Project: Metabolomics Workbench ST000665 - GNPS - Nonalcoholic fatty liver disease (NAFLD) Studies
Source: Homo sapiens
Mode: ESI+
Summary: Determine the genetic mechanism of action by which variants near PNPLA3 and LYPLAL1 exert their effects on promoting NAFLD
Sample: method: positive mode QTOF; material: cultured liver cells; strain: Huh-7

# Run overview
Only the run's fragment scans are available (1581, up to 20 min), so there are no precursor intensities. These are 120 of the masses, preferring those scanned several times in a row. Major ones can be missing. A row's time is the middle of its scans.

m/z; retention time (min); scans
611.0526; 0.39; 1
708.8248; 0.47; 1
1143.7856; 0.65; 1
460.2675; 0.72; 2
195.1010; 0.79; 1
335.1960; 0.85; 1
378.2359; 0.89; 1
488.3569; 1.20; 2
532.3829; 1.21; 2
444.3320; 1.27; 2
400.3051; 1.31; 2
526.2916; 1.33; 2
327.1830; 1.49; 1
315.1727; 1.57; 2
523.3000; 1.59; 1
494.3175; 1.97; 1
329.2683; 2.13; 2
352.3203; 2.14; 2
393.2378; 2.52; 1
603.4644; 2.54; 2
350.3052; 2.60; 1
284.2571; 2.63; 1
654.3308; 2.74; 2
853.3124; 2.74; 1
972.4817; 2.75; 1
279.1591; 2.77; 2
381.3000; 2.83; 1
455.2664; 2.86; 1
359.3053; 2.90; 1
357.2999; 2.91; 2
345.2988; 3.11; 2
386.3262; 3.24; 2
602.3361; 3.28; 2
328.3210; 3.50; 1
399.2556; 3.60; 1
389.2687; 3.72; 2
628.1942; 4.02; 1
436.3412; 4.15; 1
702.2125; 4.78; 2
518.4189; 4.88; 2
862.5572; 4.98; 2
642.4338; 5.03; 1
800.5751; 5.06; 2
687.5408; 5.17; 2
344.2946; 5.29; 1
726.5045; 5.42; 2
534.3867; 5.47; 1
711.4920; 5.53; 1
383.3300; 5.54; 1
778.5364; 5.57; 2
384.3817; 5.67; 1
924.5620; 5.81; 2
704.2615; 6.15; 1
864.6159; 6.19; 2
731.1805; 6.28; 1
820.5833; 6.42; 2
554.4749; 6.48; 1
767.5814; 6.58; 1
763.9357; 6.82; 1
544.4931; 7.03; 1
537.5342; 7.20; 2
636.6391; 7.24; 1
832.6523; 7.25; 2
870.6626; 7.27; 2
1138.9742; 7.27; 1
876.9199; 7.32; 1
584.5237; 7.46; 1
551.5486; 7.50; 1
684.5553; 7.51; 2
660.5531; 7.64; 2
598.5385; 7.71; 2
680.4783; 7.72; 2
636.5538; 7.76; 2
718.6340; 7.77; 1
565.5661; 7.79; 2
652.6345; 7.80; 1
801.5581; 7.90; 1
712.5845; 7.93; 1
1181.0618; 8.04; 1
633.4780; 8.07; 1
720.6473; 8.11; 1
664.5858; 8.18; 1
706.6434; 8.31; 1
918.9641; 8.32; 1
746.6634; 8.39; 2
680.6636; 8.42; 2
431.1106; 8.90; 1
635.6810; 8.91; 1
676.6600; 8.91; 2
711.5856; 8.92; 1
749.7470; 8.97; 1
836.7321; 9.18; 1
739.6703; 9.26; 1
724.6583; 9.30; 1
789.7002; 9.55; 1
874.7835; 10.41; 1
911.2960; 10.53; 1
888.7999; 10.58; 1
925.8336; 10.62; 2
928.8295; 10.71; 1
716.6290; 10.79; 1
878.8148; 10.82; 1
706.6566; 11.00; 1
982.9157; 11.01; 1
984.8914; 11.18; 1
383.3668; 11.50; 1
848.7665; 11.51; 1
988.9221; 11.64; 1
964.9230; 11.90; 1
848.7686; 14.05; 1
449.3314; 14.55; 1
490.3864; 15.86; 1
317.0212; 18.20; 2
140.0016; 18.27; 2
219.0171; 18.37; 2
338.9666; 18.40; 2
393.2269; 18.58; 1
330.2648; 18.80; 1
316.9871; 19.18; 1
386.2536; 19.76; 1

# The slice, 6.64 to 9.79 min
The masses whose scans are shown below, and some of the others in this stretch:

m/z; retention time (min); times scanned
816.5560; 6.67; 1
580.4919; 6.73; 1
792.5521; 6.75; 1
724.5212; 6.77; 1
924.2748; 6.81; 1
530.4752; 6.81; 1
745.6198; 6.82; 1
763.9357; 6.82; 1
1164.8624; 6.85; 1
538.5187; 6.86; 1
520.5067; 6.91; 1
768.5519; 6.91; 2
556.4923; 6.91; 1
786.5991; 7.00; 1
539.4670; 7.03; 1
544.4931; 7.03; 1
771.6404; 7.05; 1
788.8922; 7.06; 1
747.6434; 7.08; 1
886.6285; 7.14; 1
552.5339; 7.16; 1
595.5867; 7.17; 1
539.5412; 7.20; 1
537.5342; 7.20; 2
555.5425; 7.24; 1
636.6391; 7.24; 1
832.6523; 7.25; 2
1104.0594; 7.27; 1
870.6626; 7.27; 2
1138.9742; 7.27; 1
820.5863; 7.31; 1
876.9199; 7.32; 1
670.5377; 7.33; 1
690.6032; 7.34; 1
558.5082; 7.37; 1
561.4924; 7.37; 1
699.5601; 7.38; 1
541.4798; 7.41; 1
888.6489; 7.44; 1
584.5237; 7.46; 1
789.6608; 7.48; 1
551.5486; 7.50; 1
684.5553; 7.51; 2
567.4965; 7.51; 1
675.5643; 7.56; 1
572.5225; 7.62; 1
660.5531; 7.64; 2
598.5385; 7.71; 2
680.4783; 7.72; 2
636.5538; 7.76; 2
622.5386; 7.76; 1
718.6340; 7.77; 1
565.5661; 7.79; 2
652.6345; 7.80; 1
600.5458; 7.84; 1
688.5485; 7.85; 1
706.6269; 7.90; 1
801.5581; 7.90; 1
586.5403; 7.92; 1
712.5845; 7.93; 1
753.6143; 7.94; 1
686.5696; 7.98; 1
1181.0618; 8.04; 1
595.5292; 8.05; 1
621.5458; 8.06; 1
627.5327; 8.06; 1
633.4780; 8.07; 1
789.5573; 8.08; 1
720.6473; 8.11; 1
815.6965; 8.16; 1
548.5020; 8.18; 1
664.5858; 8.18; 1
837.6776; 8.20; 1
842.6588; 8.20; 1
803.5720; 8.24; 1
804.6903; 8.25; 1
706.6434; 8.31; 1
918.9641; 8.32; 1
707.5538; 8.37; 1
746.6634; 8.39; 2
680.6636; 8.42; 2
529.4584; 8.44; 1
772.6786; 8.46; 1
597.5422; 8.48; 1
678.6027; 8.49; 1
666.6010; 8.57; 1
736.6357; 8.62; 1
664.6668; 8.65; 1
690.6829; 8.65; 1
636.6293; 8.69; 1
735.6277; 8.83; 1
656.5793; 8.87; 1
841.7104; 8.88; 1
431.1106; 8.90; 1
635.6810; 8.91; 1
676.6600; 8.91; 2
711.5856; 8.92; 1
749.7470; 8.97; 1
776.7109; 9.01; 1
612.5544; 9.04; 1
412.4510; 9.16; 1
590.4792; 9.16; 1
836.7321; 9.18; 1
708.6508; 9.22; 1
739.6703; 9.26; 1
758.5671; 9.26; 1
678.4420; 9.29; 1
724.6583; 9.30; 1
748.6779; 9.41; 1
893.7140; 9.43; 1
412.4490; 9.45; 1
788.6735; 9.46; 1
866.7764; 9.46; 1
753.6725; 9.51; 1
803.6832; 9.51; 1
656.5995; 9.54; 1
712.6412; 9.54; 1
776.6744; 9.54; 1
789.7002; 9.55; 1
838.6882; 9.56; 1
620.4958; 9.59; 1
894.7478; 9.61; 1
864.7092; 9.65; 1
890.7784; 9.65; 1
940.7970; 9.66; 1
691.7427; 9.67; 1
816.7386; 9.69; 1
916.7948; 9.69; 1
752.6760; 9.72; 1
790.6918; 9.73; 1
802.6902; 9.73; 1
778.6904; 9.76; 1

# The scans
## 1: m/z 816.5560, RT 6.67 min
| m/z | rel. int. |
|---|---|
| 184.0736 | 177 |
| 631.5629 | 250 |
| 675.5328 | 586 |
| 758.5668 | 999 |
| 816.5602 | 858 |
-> Best ion formula, uncertain: C47H79NO8P+.

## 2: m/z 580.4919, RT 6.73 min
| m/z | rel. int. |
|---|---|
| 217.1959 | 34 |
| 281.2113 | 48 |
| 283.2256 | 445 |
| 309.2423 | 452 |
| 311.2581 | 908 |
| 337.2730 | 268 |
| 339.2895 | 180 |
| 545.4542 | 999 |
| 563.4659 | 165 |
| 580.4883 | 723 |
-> [M+NH4]+ of DG 32:3, C35H62O5 (rule-based lipid annotation).
Peak assignments:
  281.2113: C17H29O3+
  283.2256: C17H31O3+
  309.2423: C19H33O3+
  311.2581: C19H35O3+
  337.2730: C21H37O3+
  339.2895: C21H39O3+
  545.4542: C35H61O4+ loss of H2O + NH3
  563.4659: C35H63O5+ loss of NH3
  580.4883: precursor

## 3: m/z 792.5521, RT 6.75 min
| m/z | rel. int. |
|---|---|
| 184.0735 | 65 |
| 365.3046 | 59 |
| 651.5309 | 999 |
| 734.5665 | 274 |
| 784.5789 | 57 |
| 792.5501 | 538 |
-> The ion is C45H79NO8P+.

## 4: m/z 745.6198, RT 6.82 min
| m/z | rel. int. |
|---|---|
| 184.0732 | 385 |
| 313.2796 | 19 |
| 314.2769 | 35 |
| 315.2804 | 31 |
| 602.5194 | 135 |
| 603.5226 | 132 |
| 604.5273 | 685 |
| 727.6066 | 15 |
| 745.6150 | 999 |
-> [M+H]+ of SM 37:1;O2, C42H85N2O6P (rule-based lipid annotation).
Peak assignments:
  184.0732: C5H15NO4P+
  603.5226: C34H72N2O4P+
  745.6150: precursor

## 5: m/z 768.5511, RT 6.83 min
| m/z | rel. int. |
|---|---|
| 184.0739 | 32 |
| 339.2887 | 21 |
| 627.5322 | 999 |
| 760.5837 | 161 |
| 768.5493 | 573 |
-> The ion is C43H79NO8P+. Confidence 0.97. Likely class: Glycerophospholipids.
Peak assignments:
  627.5322: C41H71O4+
  768.5493: precursor

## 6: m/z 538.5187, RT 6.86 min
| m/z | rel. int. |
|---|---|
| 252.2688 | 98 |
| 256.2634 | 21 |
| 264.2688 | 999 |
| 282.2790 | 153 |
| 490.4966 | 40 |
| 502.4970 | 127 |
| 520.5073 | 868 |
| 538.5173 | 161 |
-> Level 3: Cer 18:1;O2/16:0 | C34H67NO3 | [M+H]+.
Peak assignments:
  252.2688: C17H34N+
  264.2688: C18H34N+
  282.2790: C18H36NO+
  502.4970: C34H64NO+ loss of 2 H2O
  520.5073: C34H66NO2+ loss of H2O
  538.5173: precursor

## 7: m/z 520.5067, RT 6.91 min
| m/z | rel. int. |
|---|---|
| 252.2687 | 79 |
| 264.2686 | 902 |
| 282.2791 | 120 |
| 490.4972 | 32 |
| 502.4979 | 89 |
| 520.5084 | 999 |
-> Appears at about the same time as scan 6, and the two masses fit one molecule, C34H67NO3, as [M+H]+ there and [M+H-H2O]+ here. That would make the ion C34H66NO2+.
Peak assignments:
  252.2687: C17H34N+
  264.2686: C18H34N+
  282.2791: C18H36NO+
  502.4979: C34H64NO+ loss of H2O
  520.5084: precursor

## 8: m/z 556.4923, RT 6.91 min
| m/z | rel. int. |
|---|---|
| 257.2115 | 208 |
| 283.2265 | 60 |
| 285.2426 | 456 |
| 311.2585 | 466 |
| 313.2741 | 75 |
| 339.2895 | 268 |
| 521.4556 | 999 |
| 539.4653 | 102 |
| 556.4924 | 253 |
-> Level 3: DG 30:1 | C33H62O5 | [M+NH4]+.
Peak assignments:
  257.2115: C15H29O3+
  283.2265: C17H31O3+
  285.2426: C17H33O3+
  311.2585: C19H35O3+
  313.2741: C19H37O3+
  339.2895: C21H39O3+
  521.4556: C33H61O4+ loss of H2O + NH3
  539.4653: C33H63O5+ loss of NH3
  556.4924: precursor

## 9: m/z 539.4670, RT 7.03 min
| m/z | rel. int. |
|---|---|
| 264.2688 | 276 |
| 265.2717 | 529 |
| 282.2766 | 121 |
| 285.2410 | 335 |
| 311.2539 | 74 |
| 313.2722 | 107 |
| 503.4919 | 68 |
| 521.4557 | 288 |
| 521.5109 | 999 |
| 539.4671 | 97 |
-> Best ion formula, uncertain: C33H63O5+. Some main peaks are unassigned, so the spectrum may be mixed.

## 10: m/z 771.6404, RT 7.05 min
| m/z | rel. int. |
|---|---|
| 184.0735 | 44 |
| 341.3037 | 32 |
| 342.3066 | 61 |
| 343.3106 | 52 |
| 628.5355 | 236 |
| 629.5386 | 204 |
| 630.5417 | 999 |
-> Best ion formula, uncertain: C44H88N2O6P+.

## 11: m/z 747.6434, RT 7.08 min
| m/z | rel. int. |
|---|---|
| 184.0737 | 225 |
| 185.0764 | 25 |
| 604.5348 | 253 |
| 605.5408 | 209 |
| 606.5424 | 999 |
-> Best ion formula, uncertain: C42H87N2O8+. Another ion of the same compound would help confirm this.

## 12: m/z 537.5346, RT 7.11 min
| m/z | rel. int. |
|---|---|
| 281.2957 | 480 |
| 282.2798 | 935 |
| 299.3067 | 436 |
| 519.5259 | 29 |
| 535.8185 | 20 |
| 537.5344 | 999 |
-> Likely N-[2-(hexadecanoylamino)ethyl]hexadecanamide, CCCCCCCCCCCCCCCC(=O)NCCNC(=O)CCCCCCCCCCCCCCC or a close isomer (C34H68N2O2, [M+H]+). Confidence 0.73. Likely class: Fatty Acyls.
Peak assignments:
  281.2957: C18H37N2+
  282.2798: C18H36NO+
  299.3067: C18H39N2O+
  537.5344: precursor

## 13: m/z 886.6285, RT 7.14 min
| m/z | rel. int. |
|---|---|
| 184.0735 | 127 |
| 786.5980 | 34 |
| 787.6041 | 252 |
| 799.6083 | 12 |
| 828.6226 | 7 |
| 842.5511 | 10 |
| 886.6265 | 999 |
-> Best ion formula, uncertain: C50H90NNaO8P+.

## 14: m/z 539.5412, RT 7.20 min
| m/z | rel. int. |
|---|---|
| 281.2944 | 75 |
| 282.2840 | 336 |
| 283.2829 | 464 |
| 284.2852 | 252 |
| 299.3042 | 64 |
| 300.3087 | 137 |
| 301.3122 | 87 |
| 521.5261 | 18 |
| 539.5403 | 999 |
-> Best ion formula, uncertain: C34H69N2O2+. What was isolated is the M+2 isotope of that ion.

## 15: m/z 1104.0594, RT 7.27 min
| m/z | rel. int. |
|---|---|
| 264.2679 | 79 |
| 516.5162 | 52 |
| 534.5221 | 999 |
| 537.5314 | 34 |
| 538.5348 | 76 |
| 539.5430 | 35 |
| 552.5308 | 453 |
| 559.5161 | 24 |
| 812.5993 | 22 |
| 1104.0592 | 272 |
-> Best ion formula, uncertain: C70H139N2O6+. Some main peaks are unassigned, so the spectrum may be mixed.

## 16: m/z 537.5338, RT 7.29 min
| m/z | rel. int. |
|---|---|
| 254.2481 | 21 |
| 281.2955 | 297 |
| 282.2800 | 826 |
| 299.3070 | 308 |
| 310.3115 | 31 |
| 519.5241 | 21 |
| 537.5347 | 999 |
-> Likely N-[2-(hexadecanoylamino)ethyl]hexadecanamide, CCCCCCCCCCCCCCCC(=O)NCCNC(=O)CCCCCCCCCCCCCCC or a close isomer (C34H68N2O2, [M+H]+). Confidence 0.73. Likely class: Fatty Acyls.
Peak assignments:
  281.2955: C18H37N2+
  282.2800: C18H36NO+
  299.3070: C18H39N2O+
  537.5347: precursor

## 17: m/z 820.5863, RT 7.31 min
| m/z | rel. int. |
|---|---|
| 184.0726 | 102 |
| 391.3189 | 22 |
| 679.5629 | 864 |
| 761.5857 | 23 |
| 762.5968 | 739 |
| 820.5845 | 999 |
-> Best ion formula, uncertain: C47H83NO8P+.

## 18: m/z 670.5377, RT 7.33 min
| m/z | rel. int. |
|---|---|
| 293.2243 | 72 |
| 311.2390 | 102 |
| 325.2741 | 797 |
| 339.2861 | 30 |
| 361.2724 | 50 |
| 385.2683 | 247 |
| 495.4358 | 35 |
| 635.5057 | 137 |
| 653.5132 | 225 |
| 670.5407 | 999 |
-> Best ion formula, uncertain: C42H72NO5+.
Peak assignments:
  311.2390: C22H31O+
  325.2741: C20H37O3+
  361.2724: C23H37O3+
  635.5057: C42H67O4+ loss of H2O + NH3
  653.5132: C42H69O5+ loss of NH3
  670.5407: precursor

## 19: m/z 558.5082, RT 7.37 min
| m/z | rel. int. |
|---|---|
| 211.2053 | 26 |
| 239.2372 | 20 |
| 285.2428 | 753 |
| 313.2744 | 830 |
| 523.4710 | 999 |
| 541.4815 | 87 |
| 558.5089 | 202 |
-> Fragments are those of a diacylglycerol. Mass fits DG 14:0_16:0, C33H64O5, as [M+NH4]+.
Peak assignments:
  285.2428: C17H33O3+
  313.2744: C19H37O3+
  523.4710: C33H63O4+ loss of H2O + NH3
  541.4815: C33H65O5+ loss of NH3
  558.5089: precursor

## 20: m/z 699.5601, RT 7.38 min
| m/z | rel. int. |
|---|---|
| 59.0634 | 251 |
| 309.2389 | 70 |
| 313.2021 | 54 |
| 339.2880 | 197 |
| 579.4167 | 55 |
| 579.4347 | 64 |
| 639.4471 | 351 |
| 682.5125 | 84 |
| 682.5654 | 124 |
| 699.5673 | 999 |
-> Best ion formula, uncertain: C43H75N2O5+. Another ion of the same compound would help confirm this.

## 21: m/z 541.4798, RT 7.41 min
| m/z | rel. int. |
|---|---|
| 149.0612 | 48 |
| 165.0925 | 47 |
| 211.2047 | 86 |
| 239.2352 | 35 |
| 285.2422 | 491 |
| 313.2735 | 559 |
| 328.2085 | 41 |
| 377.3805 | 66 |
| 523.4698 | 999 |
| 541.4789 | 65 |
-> Elutes with scan 19, and the two masses fit one molecule, C33H64O5, as [M+NH4]+ there and [M+H]+ here. The ion is then C33H65O5+.
Peak assignments:
  211.2047: C14H27O+
  285.2422: C17H33O3+
  313.2735: C19H37O3+
  377.3805: C26H49O+
  523.4698: C33H63O4+ loss of H2O
  541.4789: precursor

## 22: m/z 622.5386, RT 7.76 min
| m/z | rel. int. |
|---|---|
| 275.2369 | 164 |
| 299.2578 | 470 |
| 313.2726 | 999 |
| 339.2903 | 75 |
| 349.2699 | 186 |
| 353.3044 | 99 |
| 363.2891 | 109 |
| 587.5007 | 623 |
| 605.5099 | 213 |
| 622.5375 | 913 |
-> [M+NH4]+ of DG 35:3, C38H68O5 (rule-based lipid annotation).
Peak assignments:
  275.2369: C19H31O+
  299.2578: C18H35O3+
  313.2726: C19H37O3+
  339.2903: C21H39O3+
  353.3044: C22H41O3+
  363.2891: C23H39O3+
  587.5007: C38H67O4+ loss of H2O + NH3
  622.5375: precursor

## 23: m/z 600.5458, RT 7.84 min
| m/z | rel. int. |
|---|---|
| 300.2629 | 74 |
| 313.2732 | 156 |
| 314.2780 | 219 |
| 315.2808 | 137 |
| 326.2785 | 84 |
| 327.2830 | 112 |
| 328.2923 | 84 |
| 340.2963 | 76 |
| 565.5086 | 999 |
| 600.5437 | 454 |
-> Best ion formula, uncertain: C36H72NO5+. Confidence 0.86. Likely class: Glycerolipids. What was isolated is the M+2 isotope of that ion.

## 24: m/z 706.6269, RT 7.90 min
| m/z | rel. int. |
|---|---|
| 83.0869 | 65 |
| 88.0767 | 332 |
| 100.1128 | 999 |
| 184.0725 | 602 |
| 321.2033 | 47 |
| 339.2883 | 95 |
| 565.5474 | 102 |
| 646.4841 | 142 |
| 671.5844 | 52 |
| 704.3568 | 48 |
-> By mass alone: 100.1128 C6H14N+, 88.0767 C4H10NO+. Formula: undetermined. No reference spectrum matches.

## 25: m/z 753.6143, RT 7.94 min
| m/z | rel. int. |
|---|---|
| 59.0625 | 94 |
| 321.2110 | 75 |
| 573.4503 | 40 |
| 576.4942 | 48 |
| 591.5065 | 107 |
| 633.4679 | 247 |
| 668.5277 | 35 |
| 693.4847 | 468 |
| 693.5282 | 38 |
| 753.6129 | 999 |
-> Best ion formula, uncertain: C47H81N2O5+. Another ion of the same compound would help confirm this.

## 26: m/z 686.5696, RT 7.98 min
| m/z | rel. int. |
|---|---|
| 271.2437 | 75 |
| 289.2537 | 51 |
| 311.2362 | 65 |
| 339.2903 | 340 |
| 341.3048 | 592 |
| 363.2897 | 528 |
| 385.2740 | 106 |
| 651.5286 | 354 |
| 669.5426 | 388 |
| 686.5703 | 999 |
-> Best ion formula, uncertain: C43H76NO5+.
Peak assignments:
  271.2437: C20H31+
  289.2537: C20H33O+
  311.2362: C22H31O+
  339.2903: C21H39O3+
  341.3048: C21H41O3+
  363.2897: C23H39O3+
  385.2740: C25H37O3+
  669.5426: C43H73O5+ loss of NH3
  686.5703: precursor

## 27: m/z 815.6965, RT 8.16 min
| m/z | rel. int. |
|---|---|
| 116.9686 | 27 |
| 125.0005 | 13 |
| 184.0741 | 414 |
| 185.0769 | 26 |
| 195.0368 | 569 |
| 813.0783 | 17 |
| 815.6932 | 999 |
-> Level 3: SM 42:1;O2 | C47H95N2O6P | [M+H]+. Sum composition; the individual chains are not resolved.
Peak assignments:
  184.0741: C5H15NO4P+
  815.6932: precursor

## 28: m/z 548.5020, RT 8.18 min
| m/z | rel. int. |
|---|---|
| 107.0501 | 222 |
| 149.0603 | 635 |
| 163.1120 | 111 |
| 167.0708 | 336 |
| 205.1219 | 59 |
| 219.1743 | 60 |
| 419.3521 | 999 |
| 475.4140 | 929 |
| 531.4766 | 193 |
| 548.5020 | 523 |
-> The ion is C35H66NO3+. Confidence 1.00. Likely class: Fatty Acyls.
Peak assignments:
  107.0501: C7H7O+
  149.0603: C9H9O2+
  163.1120: C11H15O+
  167.0708: C9H11O3+
  205.1219: C13H17O2+
  219.1743: C15H23O+
  419.3521: C27H47O3+
  475.4140: C31H55O3+ loss of C4H11N
  531.4766: C35H63O3+ loss of NH3
  548.5020: precursor

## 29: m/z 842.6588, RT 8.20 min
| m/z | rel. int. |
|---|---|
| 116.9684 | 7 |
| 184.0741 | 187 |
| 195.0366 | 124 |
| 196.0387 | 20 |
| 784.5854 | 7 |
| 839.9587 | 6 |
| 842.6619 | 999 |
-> phosphatidylcholine; PC 40:2; C48H92NO8P; [M+H]+.
Peak assignments:
  184.0741: C5H15NO4P+
  842.6619: precursor

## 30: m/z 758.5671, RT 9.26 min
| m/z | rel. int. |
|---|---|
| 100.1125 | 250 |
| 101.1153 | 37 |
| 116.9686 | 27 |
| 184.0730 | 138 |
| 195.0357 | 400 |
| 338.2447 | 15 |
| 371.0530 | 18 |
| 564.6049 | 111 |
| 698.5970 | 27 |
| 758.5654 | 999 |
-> Probably PC 34:2, C42H80NO8P, as [M+H]+. Confidence 0.76.
Peak assignments:
  100.1125: C6H14N+
  184.0730: C5H15NO4P+
  564.6049: C38H78NO+
  758.5654: precursor

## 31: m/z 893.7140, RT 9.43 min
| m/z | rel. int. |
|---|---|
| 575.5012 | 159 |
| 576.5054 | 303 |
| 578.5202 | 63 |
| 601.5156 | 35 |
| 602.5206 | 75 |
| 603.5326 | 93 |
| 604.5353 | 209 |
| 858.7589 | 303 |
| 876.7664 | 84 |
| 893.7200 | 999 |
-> Best ion formula, uncertain: C55H98NaO7+. Another ion of the same compound would help confirm this.

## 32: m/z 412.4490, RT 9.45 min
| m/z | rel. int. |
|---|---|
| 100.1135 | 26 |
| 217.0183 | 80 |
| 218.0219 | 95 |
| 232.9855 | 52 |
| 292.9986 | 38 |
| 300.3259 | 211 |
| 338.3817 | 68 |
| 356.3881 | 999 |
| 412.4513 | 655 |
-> Losses from the precursor: C4H8 to 356.3881. Tentative formulas, best first: C27H58NO+, score 0.61. If right, neutral C27H57NO, [M+H]+. Assuming C27H58NO+: assigned ions: 356.3881 C23H50NO+, 300.3259 C19H42NO+. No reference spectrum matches.

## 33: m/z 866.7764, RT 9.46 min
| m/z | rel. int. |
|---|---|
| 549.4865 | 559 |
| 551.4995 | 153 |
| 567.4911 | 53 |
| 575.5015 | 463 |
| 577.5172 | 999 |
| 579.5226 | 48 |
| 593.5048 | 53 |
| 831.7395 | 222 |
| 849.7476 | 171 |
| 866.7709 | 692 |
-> [M+NH4]+ of C53H100O7. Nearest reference: TG 50:1;O; the fit is partial.
Peak assignments:
  549.4865: C35H65O4+
  577.5172: C37H69O4+
  831.7395: C53H99O6+ loss of H2O + NH3

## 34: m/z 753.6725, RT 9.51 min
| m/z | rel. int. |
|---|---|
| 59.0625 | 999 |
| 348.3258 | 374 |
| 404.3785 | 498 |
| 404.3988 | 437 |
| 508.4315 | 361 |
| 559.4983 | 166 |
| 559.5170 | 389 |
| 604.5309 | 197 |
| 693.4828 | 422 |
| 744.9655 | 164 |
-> Best ion formula, uncertain: C45H89N2O6+. Another ion of the same compound would help confirm this.

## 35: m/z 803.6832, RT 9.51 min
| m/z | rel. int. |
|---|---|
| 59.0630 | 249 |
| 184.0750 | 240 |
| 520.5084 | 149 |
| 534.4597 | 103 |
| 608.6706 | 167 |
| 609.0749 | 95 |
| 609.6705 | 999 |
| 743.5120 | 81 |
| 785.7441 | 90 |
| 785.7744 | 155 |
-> The ion is C49H91N2O6+. Another ion of the same compound would help confirm this.

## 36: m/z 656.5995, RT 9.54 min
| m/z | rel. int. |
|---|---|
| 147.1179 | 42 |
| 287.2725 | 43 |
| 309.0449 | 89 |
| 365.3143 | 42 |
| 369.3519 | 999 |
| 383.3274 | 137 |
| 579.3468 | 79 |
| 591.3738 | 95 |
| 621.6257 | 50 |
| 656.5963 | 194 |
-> Tentative formulas, best first: C43H78NO3+, score 0.23. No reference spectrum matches.

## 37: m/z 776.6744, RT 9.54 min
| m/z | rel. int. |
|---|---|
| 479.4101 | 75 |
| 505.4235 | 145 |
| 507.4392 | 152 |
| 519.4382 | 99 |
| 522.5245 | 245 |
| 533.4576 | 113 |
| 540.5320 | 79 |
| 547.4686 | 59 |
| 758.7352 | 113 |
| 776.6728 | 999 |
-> The ion is C48H90NO6+. Confidence 0.97.
Peak assignments:
  479.4101: C30H55O4+
  505.4235: C32H57O4+
  507.4392: C32H59O4+
  519.4382: C33H59O4+
  522.5245: C34H68NO2+
  533.4576: C34H61O4+
  540.5320: C34H70NO3+
  776.6728: precursor

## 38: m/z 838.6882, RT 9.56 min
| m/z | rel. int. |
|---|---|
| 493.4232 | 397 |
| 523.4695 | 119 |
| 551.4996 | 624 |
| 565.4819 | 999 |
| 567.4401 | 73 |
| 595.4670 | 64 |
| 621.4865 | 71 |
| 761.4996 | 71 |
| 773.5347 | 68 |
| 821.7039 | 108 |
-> triacylglycerol; TG 50:7; C53H88O6; [M+NH4]+.
Peak assignments:
  493.4232: C31H57O4+
  523.4695: C33H63O4+
  565.4819: C35H65O5+
  567.4401: C37H59O4+
  621.4865: C41H65O4+

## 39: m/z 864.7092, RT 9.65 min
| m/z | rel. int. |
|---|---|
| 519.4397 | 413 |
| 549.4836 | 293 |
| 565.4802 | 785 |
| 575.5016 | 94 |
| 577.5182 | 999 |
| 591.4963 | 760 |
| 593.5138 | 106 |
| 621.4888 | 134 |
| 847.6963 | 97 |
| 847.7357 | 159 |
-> [M+NH4]+ of TG 52:8, C55H90O6 (rule-based lipid annotation). Only the total of carbons and double bonds is known.
Peak assignments:
  519.4397: C33H59O4+
  565.4802: C35H65O5+
  575.5016: C37H67O4+
  577.5182: C37H69O4+
  591.4963: C37H67O5+
  593.5138: C37H69O5+
  621.4888: C41H65O4+

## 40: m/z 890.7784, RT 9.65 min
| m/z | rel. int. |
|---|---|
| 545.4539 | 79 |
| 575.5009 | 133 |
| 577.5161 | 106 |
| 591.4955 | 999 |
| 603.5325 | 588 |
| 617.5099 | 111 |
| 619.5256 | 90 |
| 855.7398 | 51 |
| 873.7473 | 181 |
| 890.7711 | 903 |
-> C55H100O7, [M+NH4]+: TG 52:3;O or an isomer (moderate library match).
Peak assignments:
  575.5009: C37H67O4+
  577.5161: C37H69O4+
  591.4955: C37H67O5+
  603.5325: C39H71O4+
  890.7711: precursor

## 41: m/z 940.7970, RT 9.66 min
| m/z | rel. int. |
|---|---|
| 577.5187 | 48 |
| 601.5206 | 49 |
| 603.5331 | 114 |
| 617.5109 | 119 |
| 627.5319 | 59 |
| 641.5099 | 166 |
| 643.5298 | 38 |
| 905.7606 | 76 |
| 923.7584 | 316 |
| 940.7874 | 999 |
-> Losses from the precursor: H2O + NH3 to 905.7606. Formula: undetermined. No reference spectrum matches. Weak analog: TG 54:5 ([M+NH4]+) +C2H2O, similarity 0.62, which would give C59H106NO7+.

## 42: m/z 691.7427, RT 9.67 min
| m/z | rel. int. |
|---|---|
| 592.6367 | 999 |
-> Tentative formulas, best first: C46H95N2O+, score 0.36. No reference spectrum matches.

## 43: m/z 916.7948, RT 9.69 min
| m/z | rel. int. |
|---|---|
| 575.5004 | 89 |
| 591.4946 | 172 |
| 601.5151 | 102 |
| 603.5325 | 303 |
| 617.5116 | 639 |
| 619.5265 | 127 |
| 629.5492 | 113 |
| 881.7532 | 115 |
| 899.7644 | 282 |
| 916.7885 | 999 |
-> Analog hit: TG 53:3 | [M+NH4]+ | delta +27.9949 | +CO. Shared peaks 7, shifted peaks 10. That gives C57H102O7 ([M+NH4]+). The link is tentative.
Peak assignments:
  629.5492: C41H73O4+
  916.7885: precursor

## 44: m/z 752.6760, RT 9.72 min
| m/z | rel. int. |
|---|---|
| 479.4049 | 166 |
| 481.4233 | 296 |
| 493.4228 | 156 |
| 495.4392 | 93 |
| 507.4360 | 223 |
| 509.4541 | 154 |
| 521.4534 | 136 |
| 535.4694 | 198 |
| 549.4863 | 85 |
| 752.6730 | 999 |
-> The ion is C46H90NO6+. Confidence 1.00.
Peak assignments:
  481.4233: C30H57O4+
  493.4228: C31H57O4+
  495.4392: C31H59O4+
  509.4541: C32H61O4+
  535.4694: C34H63O4+
  549.4863: C35H65O4+
  752.6730: precursor

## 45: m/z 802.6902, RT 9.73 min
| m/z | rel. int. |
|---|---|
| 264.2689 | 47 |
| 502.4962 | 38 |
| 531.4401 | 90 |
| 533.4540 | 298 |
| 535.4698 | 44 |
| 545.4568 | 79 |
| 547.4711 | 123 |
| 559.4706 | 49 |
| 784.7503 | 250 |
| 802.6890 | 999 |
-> triacylglycerol; TG 47:4; C50H88O6; [M+NH4]+.
Peak assignments:
  264.2689: C18H34N+
  502.4962: C34H64NO+
  531.4401: C34H59O4+
  533.4540: C34H61O4+
  535.4698: C34H63O4+
  545.4568: C35H61O4+
  547.4711: C35H63O4+
  559.4706: C36H63O4+
  802.6890: precursor

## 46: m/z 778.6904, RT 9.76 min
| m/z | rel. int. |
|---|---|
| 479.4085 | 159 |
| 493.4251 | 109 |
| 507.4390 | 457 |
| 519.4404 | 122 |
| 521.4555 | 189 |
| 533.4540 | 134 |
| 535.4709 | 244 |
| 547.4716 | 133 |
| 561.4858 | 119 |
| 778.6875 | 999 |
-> triacylglycerol; TG 45:2; C48H88O6; [M+NH4]+.
Peak assignments:
  479.4085: C30H55O4+
  493.4251: C31H57O4+
  507.4390: C32H59O4+
  519.4404: C33H59O4+
  521.4555: C33H61O4+
  533.4540: C34H61O4+
  535.4709: C34H63O4+
  547.4716: C35H63O4+
  561.4858: C36H65O4+
  778.6875: precursor

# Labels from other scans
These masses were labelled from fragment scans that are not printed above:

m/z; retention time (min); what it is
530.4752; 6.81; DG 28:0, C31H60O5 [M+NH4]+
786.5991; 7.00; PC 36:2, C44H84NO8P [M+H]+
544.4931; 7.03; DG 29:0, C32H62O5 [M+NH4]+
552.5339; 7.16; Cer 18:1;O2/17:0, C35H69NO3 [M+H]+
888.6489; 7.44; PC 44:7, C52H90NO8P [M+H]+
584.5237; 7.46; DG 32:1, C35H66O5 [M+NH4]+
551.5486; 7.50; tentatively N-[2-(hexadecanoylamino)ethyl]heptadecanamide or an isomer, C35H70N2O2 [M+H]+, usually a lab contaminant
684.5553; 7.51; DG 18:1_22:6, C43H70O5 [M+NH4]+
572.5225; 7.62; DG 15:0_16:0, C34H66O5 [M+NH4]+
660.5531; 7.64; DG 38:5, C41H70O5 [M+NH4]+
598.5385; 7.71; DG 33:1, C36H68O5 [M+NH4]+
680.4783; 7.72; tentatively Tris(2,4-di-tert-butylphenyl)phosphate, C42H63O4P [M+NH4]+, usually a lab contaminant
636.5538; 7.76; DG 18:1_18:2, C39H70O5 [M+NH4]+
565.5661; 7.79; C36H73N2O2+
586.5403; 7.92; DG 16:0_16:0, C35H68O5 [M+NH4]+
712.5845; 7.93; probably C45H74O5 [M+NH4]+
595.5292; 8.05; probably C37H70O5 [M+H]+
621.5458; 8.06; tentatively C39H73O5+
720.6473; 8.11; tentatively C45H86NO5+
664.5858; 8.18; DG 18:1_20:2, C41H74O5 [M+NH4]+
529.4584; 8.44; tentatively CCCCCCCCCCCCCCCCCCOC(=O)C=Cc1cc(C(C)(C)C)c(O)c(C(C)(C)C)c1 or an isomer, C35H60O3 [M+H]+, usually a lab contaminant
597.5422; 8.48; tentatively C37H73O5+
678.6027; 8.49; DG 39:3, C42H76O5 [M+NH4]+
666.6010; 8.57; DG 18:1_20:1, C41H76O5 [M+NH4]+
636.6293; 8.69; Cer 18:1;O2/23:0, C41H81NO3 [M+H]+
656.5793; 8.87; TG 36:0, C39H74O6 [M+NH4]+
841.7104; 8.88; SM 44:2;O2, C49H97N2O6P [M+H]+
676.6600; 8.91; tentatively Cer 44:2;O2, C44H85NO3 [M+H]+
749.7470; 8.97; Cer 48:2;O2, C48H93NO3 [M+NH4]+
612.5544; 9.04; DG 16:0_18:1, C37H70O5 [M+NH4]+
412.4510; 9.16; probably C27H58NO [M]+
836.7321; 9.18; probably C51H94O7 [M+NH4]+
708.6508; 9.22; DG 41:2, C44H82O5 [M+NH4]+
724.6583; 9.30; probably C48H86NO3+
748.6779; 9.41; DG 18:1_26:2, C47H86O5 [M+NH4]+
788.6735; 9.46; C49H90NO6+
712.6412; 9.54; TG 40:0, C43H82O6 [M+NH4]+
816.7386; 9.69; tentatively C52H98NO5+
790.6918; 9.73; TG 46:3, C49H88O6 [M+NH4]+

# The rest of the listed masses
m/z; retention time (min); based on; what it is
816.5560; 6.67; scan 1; tentatively C47H79NO8P+
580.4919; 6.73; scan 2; DG 32:3, C35H62O5 [M+NH4]+
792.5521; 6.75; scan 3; probably C45H79NO8P+
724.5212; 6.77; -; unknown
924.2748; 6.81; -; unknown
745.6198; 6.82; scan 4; SM 37:1;O2, C42H85N2O6P [M+H]+
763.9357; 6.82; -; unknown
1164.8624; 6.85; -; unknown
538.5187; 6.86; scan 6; Cer 18:1;O2/16:0, C34H67NO3 [M+H]+
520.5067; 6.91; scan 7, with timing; probably [M+H-H2O]+ of the molecule that gives 538.5187 (Cer 18:1;O2/16:0)
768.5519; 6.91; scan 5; C43H79NO8P+
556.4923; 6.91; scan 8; DG 30:1, C33H62O5 [M+NH4]+
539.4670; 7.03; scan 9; tentatively C33H63O5+ (the spectrum may be mixed)
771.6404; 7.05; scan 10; tentatively C44H88N2O6P+
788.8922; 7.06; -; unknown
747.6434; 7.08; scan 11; tentatively C42H87N2O8+
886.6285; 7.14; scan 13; tentatively C50H90NNaO8P+
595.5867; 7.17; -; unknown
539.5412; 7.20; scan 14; perhaps an isotope peak of C34H69N2O2+
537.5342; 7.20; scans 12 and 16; likely N-[2-(hexadecanoylamino)ethyl]hexadecanamide or an isomer, C34H68N2O2 [M+H]+, usually a lab contaminant
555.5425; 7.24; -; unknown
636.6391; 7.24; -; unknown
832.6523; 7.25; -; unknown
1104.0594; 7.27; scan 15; tentatively C70H139N2O6+ (the spectrum may be mixed)
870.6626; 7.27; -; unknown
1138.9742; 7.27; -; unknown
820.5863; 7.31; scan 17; tentatively C47H83NO8P+
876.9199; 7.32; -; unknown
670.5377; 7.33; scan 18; tentatively C42H72NO5+
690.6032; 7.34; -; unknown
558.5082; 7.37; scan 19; DG 14:0_16:0, C33H64O5 [M+NH4]+
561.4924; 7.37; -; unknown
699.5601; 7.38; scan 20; tentatively C43H75N2O5+
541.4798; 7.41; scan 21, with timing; probably [M+H]+ of the molecule that gives 558.5082 (DG 14:0_16:0)
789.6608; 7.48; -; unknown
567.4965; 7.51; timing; probably [M+H]+ of the molecule that gives 584.5237 (DG 32:1)
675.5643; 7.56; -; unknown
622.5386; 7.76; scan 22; DG 35:3, C38H68O5 [M+NH4]+
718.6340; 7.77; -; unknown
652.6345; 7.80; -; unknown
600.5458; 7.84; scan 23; perhaps an isotope peak of C36H72NO5+
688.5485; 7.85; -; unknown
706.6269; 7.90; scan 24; unknown
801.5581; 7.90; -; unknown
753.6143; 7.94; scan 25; tentatively C47H81N2O5+
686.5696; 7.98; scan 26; tentatively C43H76NO5+
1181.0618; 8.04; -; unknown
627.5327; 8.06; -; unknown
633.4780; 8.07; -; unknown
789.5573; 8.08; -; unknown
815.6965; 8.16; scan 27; SM 42:1;O2, C47H95N2O6P [M+H]+
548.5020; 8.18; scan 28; C35H66NO3+
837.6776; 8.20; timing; probably [M+Na]+ of the molecule that gives 815.6965 (SM 42:1;O2)
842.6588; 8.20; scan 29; PC 40:2, C48H92NO8P [M+H]+
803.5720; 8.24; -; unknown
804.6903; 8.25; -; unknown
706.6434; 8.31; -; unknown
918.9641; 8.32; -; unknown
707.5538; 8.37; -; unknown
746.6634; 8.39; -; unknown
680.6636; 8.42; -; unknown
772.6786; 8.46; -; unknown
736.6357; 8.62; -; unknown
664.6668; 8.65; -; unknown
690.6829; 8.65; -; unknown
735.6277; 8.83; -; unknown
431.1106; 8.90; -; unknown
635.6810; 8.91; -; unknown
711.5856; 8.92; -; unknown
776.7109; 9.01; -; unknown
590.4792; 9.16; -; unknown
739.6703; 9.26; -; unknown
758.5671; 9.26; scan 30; likely PC 34:2, C42H80NO8P [M+H]+
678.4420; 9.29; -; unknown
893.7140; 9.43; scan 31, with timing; tentatively C55H98NaO7+, though it may just be [M+2Na-H]+ of the molecule that gives 866.7764 (tentatively TG 50:1;O or an isomer)
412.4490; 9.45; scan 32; unknown
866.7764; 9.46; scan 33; tentatively TG 50:1;O or an isomer, C53H100O7 [M+NH4]+
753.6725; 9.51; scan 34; tentatively C45H89N2O6+
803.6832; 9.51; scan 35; probably C49H91N2O6+
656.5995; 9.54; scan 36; unknown
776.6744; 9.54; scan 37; C48H90NO6+
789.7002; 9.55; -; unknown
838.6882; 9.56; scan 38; TG 50:7, C53H88O6 [M+NH4]+
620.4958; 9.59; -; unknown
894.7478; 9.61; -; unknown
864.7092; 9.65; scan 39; TG 52:8, C55H90O6 [M+NH4]+
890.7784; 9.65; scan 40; tentatively TG 52:3;O or an isomer, C55H100O7 [M+NH4]+
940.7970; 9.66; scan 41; unknown
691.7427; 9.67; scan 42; unknown
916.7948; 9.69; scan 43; probably C57H102O7 [M+NH4]+
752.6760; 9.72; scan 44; C46H90NO6+
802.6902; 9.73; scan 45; TG 47:4, C50H88O6 [M+NH4]+
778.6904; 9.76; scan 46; TG 45:2, C48H88O6 [M+NH4]+

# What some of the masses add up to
- At 6.86 min, 2 masses probably come from one molecule, Cer 18:1;O2/16:0 (C34H67NO3): 538.5187 [M+H]+ and 520.5067 [M+H-H2O]+.
- At 7.37 min, 2 masses probably come from one molecule, DG 14:0_16:0 (C33H64O5): 558.5082 [M+NH4]+ and 541.4798 [M+H]+.
- At 7.46 min, 2 masses probably come from one molecule, DG 32:1 (C35H66O5): 584.5237 [M+NH4]+ and 567.4965 [M+H]+.
- At 8.16 min, 2 masses probably come from one molecule, SM 42:1;O2 (C47H95N2O6P): 815.6965 [M+H]+ and 837.6776 [M+Na]+.